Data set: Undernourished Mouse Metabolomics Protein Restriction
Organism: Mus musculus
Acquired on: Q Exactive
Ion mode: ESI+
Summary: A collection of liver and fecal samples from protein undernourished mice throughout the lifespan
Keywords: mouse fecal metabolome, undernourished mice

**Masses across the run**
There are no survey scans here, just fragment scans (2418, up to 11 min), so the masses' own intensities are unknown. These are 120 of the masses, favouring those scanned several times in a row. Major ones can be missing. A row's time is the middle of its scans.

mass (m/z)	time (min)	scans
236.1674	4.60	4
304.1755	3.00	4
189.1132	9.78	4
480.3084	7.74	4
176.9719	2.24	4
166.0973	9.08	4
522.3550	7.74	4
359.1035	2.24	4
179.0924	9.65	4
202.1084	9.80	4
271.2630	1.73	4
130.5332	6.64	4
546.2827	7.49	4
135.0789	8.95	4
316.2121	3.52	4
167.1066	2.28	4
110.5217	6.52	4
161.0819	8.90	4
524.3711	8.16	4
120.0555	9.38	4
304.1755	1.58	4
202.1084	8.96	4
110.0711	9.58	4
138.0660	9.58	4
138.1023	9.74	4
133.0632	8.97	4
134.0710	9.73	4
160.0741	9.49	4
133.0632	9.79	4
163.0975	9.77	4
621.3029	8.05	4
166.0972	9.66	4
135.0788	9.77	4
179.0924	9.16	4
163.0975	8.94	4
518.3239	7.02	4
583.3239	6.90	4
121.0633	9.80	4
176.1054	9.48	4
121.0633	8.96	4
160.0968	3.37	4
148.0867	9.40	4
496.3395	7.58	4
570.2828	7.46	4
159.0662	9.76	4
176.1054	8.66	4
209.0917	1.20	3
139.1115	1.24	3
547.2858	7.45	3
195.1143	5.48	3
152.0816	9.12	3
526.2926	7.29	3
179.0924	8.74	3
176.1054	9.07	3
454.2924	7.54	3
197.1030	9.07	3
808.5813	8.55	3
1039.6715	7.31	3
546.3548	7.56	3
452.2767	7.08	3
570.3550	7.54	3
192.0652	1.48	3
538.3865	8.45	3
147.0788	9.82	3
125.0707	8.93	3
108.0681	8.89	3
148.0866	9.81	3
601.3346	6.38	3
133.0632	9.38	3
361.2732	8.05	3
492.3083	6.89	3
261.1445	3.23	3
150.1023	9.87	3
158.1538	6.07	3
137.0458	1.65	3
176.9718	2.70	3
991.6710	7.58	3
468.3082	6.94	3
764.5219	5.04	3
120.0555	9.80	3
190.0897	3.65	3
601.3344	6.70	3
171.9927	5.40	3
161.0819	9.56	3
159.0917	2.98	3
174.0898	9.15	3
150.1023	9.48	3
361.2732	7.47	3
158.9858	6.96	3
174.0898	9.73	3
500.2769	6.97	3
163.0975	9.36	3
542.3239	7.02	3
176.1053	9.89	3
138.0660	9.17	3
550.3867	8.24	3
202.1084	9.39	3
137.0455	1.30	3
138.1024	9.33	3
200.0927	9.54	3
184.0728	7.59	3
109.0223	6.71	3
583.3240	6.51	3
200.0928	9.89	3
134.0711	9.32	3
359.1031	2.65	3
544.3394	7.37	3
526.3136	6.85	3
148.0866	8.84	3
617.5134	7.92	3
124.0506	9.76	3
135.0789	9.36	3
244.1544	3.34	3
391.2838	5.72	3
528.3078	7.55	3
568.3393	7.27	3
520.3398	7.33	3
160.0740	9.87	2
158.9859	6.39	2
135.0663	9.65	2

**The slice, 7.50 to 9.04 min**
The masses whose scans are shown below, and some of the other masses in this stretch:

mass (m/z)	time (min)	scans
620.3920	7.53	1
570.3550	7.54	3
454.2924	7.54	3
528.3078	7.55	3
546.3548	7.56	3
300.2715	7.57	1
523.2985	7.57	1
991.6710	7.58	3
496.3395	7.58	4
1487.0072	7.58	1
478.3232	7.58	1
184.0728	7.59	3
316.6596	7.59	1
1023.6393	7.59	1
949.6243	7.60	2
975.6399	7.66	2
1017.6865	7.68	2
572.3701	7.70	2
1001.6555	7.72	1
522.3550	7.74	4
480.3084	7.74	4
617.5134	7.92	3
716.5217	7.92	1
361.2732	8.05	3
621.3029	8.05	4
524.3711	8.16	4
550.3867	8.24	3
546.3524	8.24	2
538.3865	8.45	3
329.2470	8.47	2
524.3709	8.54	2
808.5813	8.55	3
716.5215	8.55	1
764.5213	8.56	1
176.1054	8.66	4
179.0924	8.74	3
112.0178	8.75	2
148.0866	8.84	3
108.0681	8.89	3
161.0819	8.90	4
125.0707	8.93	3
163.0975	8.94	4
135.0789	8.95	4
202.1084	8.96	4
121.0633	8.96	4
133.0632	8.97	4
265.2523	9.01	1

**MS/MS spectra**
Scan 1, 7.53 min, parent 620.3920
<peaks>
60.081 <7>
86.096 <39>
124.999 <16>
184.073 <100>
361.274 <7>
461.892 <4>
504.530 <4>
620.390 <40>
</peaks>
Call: Composition C31H59NO9P+; not identified further. Estimated probability 0.99.
Fragment ions:
620.390 precursor
361.274 C23H37O3+
184.073 C5H15NO4P+
124.999 C2H6O4P+
86.096 C5H12N+
60.081 C3H10N+

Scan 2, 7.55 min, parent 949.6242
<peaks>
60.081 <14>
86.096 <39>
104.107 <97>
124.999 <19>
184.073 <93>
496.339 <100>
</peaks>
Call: Fragments with one fitting formula: 104.107 C5H14NO+, 86.096 C5H12N+, 60.081 C3H10N+. No formula scored well. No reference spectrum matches.

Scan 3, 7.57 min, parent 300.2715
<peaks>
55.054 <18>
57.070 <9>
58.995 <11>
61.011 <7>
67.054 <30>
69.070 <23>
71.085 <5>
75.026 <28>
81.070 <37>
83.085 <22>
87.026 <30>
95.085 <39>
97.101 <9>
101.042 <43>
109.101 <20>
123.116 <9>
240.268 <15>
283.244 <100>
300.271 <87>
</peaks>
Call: Likely formula C18H37NS ([M+H]+, ion C18H38NS+). Estimated probability 0.87.
Fragment ions:
300.271 precursor
283.244 C18H35S+ (NH3 lost)
240.268 C16H34N+ (C2H4S lost)
123.116 C9H15+
109.101 C8H13+
101.042 C5H9S+ (C13H29N lost)
97.101 C7H13+
95.085 C7H11+
87.026 C4H7S+
83.085 C6H11+
81.070 C6H9+
75.026 C3H7S+
71.085 C5H11+
69.070 C5H9+
67.054 C5H7+
61.011 C2H5S+
58.995 C2H3S+
57.070 C4H9+
55.054 C4H7+

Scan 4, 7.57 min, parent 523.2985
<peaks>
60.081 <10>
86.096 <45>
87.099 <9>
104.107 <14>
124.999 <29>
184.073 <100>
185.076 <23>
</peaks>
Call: Fragments with one fitting formula: 104.107 C5H14NO+, 86.096 C5H12N+, 60.081 C3H10N+. Tentative formulas, best first: C25H44N2NaO8+ 0.45. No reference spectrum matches.

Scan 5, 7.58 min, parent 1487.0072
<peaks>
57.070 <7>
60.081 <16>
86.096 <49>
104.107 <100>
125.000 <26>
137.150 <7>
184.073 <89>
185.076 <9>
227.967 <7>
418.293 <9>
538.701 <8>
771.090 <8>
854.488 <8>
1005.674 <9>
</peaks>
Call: Fragments with one fitting formula: 104.107 C5H14NO+, 86.096 C5H12N+, 60.081 C3H10N+, 57.070 C4H9+. No formula scored well. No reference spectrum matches.

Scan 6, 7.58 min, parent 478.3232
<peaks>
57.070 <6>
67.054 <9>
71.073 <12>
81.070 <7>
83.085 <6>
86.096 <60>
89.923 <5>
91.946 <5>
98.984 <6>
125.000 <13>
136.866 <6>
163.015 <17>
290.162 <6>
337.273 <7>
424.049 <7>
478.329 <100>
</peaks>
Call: Fragments with one fitting formula: 86.096 C5H12N+, 83.085 C6H11+, 81.070 C6H9+, 67.054 C5H7+, 57.070 C4H9+. No formula scored well. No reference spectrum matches.

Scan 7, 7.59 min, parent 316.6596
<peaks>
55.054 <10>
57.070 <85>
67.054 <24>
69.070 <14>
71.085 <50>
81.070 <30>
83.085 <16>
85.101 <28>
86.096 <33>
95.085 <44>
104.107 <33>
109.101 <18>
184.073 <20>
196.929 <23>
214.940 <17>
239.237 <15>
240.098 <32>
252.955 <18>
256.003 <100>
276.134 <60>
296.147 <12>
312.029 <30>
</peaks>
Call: Fragments with one fitting formula: 109.101 C8H13+, 104.107 C5H14NO+, 95.085 C7H11+, 86.096 C5H12N+, 85.101 C6H13+, 83.085 C6H11+, 81.070 C6H9+, 71.085 C5H11+, 69.070 C5H9+, 67.054 C5H7+, 57.070 C4H9+, 55.054 C4H7+. No formula scored well. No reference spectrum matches.

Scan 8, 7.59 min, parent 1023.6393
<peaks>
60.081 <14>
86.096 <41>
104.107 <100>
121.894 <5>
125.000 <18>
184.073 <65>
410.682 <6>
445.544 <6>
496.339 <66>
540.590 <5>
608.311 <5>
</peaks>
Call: Fragments with one fitting formula: 104.107 C5H14NO+, 86.096 C5H12N+, 60.081 C3H10N+. No formula scored well. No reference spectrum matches.

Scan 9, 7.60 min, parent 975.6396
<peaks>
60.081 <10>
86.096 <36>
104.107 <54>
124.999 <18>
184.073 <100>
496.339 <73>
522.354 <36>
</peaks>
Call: Fragments with one fitting formula: 104.107 C5H14NO+, 86.096 C5H12N+, 60.081 C3H10N+. No formula scored well. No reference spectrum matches.

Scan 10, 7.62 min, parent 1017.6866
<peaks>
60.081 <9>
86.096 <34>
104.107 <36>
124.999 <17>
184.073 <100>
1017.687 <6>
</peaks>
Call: Fragments with one fitting formula: 104.107 C5H14NO+, 86.096 C5H12N+, 60.081 C3H10N+. No formula scored well. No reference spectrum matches.

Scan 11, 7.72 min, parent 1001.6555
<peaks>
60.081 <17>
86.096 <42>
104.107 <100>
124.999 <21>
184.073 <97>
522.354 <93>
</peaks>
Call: Fragments with one fitting formula: 104.107 C5H14NO+, 86.096 C5H12N+, 60.081 C3H10N+. No formula scored well. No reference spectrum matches.

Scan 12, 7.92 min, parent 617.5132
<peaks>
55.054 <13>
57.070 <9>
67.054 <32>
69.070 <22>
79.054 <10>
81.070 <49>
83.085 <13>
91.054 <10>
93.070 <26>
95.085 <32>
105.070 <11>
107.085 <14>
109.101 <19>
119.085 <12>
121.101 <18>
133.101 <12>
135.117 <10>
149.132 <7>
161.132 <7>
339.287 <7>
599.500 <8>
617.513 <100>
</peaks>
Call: Ion formula probably C39H69O5+. Estimated probability 0.70.
Fragment ions:
617.513 precursor
599.500 C39H67O4+ (H2O lost)
161.132 C12H17+
149.132 C11H17+
135.117 C10H15+
133.101 C10H13+
121.101 C9H13+
119.085 C9H11+
109.101 C8H13+
107.085 C8H11+
105.070 C8H9+
95.085 C7H11+
93.070 C7H9+
91.054 C7H7+
83.085 C6H11+
81.070 C6H9+
79.054 C6H7+
69.070 C5H9+
67.054 C5H7+
57.070 C4H9+
55.054 C4H7+

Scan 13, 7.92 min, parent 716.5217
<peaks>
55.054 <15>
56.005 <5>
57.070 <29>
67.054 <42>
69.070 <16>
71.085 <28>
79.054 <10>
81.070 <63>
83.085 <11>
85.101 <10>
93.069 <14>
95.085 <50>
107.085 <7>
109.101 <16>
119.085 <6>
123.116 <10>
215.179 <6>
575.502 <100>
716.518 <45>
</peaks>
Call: phosphatidylethanolamine; PE 34:2; C39H74NO8P; [M+H]+. Sum composition; the individual chains are not resolved.
Fragment ions:
716.518 precursor
575.502 C37H67O4+ (C2H8NO4P lost)
215.179 C16H23+
123.116 C9H15+
119.085 C9H11+
109.101 C8H13+
107.085 C8H11+
95.085 C7H11+
93.069 C7H9+
85.101 C6H13+
83.085 C6H11+
81.070 C6H9+
79.054 C6H7+
71.085 C5H11+
69.070 C5H9+
67.054 C5H7+
57.070 C4H9+
55.054 C4H7+

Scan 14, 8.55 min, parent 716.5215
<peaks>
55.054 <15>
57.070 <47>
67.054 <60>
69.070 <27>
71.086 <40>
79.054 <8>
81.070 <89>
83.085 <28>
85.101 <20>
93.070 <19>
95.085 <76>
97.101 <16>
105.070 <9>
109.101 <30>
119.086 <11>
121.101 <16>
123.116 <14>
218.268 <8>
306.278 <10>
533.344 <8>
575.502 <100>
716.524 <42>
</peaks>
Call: Level 3: PE 34:2 | C39H74NO8P | [M+H]+.
Fragment ions:
716.524 precursor
575.502 C37H67O4+ (C2H8NO4P lost)
306.278 C20H36NO+
123.116 C9H15+
121.101 C9H13+
119.086 C9H11+
109.101 C8H13+
105.070 C8H9+
97.101 C7H13+
95.085 C7H11+
93.070 C7H9+
85.101 C6H13+
83.085 C6H11+
81.070 C6H9+
79.054 C6H7+
71.086 C5H11+
69.070 C5H9+
67.054 C5H7+
57.070 C4H9+
55.054 C4H7+

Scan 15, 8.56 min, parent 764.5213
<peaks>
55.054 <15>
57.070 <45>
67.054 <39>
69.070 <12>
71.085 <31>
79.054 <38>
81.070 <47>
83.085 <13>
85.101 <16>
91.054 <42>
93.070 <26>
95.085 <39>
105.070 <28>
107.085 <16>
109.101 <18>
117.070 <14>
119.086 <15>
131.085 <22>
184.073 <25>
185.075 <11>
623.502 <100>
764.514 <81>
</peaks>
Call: The ion is best explained as C43H75NO8P+.
Fragment ions:
764.514 precursor
623.502 C41H67O4+ (C2H8NO4P lost)
184.073 C5H15NO4P+
131.085 C10H11+
119.086 C9H11+
117.070 C9H9+
109.101 C8H13+
107.085 C8H11+
105.070 C8H9+
95.085 C7H11+
93.070 C7H9+
91.054 C7H7+
85.101 C6H13+
83.085 C6H11+
81.070 C6H9+
79.054 C6H7+
71.085 C5H11+
69.070 C5H9+
67.054 C5H7+
57.070 C4H9+
55.054 C4H7+

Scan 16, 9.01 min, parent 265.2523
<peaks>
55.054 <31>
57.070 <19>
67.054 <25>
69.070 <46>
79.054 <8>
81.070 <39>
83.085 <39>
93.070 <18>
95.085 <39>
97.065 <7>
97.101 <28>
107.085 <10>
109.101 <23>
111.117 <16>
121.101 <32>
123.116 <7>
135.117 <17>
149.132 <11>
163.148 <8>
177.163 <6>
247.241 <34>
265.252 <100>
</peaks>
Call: Lipid FA 18:1 (C18H34O2, [M+H-H2O]+), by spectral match. The chain is known only by its carbons and double bonds.
Fragment ions:
265.252 precursor
247.241 C18H31+ (H2O lost)
177.163 C13H21+ (C5H12O lost)
163.148 C12H19+ (C6H14O lost)
149.132 C11H17+ (C7H16O lost)
135.117 C10H15+ (C8H18O lost)
123.116 C9H15+ (C9H18O lost)
121.101 C9H13+ (C9H20O lost)
111.117 C8H15+ (C10H18O lost)
109.101 C8H13+ (C10H20O lost)
107.085 C8H11+ (C10H22O lost)
97.101 C7H13+ (C11H20O lost)
97.065 C6H9O+ (C12H24 lost)
95.085 C7H11+ (C11H22O lost)
93.070 C7H9+ (C11H24O lost)
83.085 C6H11+ (C12H22O lost)
81.070 C6H9+ (C12H24O lost)
79.054 C6H7+ (C12H26O lost)
69.070 C5H9+ (C13H24O lost)
67.054 C5H7+ (C13H26O lost)
57.070 C4H9+
55.054 C4H7+

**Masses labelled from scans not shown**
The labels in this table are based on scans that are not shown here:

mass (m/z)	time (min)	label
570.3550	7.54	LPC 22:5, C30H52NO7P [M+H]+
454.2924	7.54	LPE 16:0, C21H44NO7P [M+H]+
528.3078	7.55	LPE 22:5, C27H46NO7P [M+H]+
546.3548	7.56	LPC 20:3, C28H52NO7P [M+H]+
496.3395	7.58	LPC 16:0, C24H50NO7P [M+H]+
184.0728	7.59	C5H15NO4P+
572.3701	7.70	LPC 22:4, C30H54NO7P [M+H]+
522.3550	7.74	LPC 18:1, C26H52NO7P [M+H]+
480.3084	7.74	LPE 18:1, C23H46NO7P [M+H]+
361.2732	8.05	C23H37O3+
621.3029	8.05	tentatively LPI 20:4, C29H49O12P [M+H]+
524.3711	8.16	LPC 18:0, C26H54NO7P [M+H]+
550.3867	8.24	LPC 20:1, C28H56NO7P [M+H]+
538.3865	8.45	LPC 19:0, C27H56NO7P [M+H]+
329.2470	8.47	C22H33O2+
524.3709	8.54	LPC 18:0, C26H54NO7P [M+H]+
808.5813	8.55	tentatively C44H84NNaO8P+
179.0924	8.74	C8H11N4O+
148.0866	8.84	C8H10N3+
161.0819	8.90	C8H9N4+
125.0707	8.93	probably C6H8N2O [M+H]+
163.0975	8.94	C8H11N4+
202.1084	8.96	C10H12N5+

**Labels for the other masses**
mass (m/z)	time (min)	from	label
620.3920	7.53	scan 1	C31H59NO9P+
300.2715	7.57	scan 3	probably C18H37NS [M+H]+
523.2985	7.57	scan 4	unassigned
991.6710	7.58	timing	probably [2M+H]+ of the molecule that gives 496.3395 (LPC 16:0)
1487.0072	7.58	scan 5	unassigned
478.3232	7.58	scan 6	unassigned
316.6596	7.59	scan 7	unassigned
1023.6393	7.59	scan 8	unassigned
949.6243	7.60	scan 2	unassigned
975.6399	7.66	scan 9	unassigned
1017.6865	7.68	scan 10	unassigned
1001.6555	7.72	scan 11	unassigned
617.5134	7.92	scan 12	tentatively C39H69O5+
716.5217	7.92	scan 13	PE 34:2, C39H74NO8P [M+H]+
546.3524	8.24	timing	probably [M+Na]+ of the molecule that gives 524.3711 (LPC 18:0)
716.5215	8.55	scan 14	PE 34:2, C39H74NO8P [M+H]+
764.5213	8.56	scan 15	C43H75NO8P+
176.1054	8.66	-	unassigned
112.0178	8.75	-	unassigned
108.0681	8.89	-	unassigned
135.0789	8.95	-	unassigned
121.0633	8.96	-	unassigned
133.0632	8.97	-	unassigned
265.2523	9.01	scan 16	putatively FA 18:1, C18H34O2 [M+H-H2O]+

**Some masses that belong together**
- At 7.58 min, 2 masses probably come from one molecule, LPC 16:0 (C24H50NO7P): 496.3395 [M+H]+ and 991.6710 [2M+H]+.
- At 8.16 min, 2 masses probably come from one molecule, LPC 18:0 (C26H54NO7P): 524.3711 [M+H]+ and 546.3524 [M+Na]+.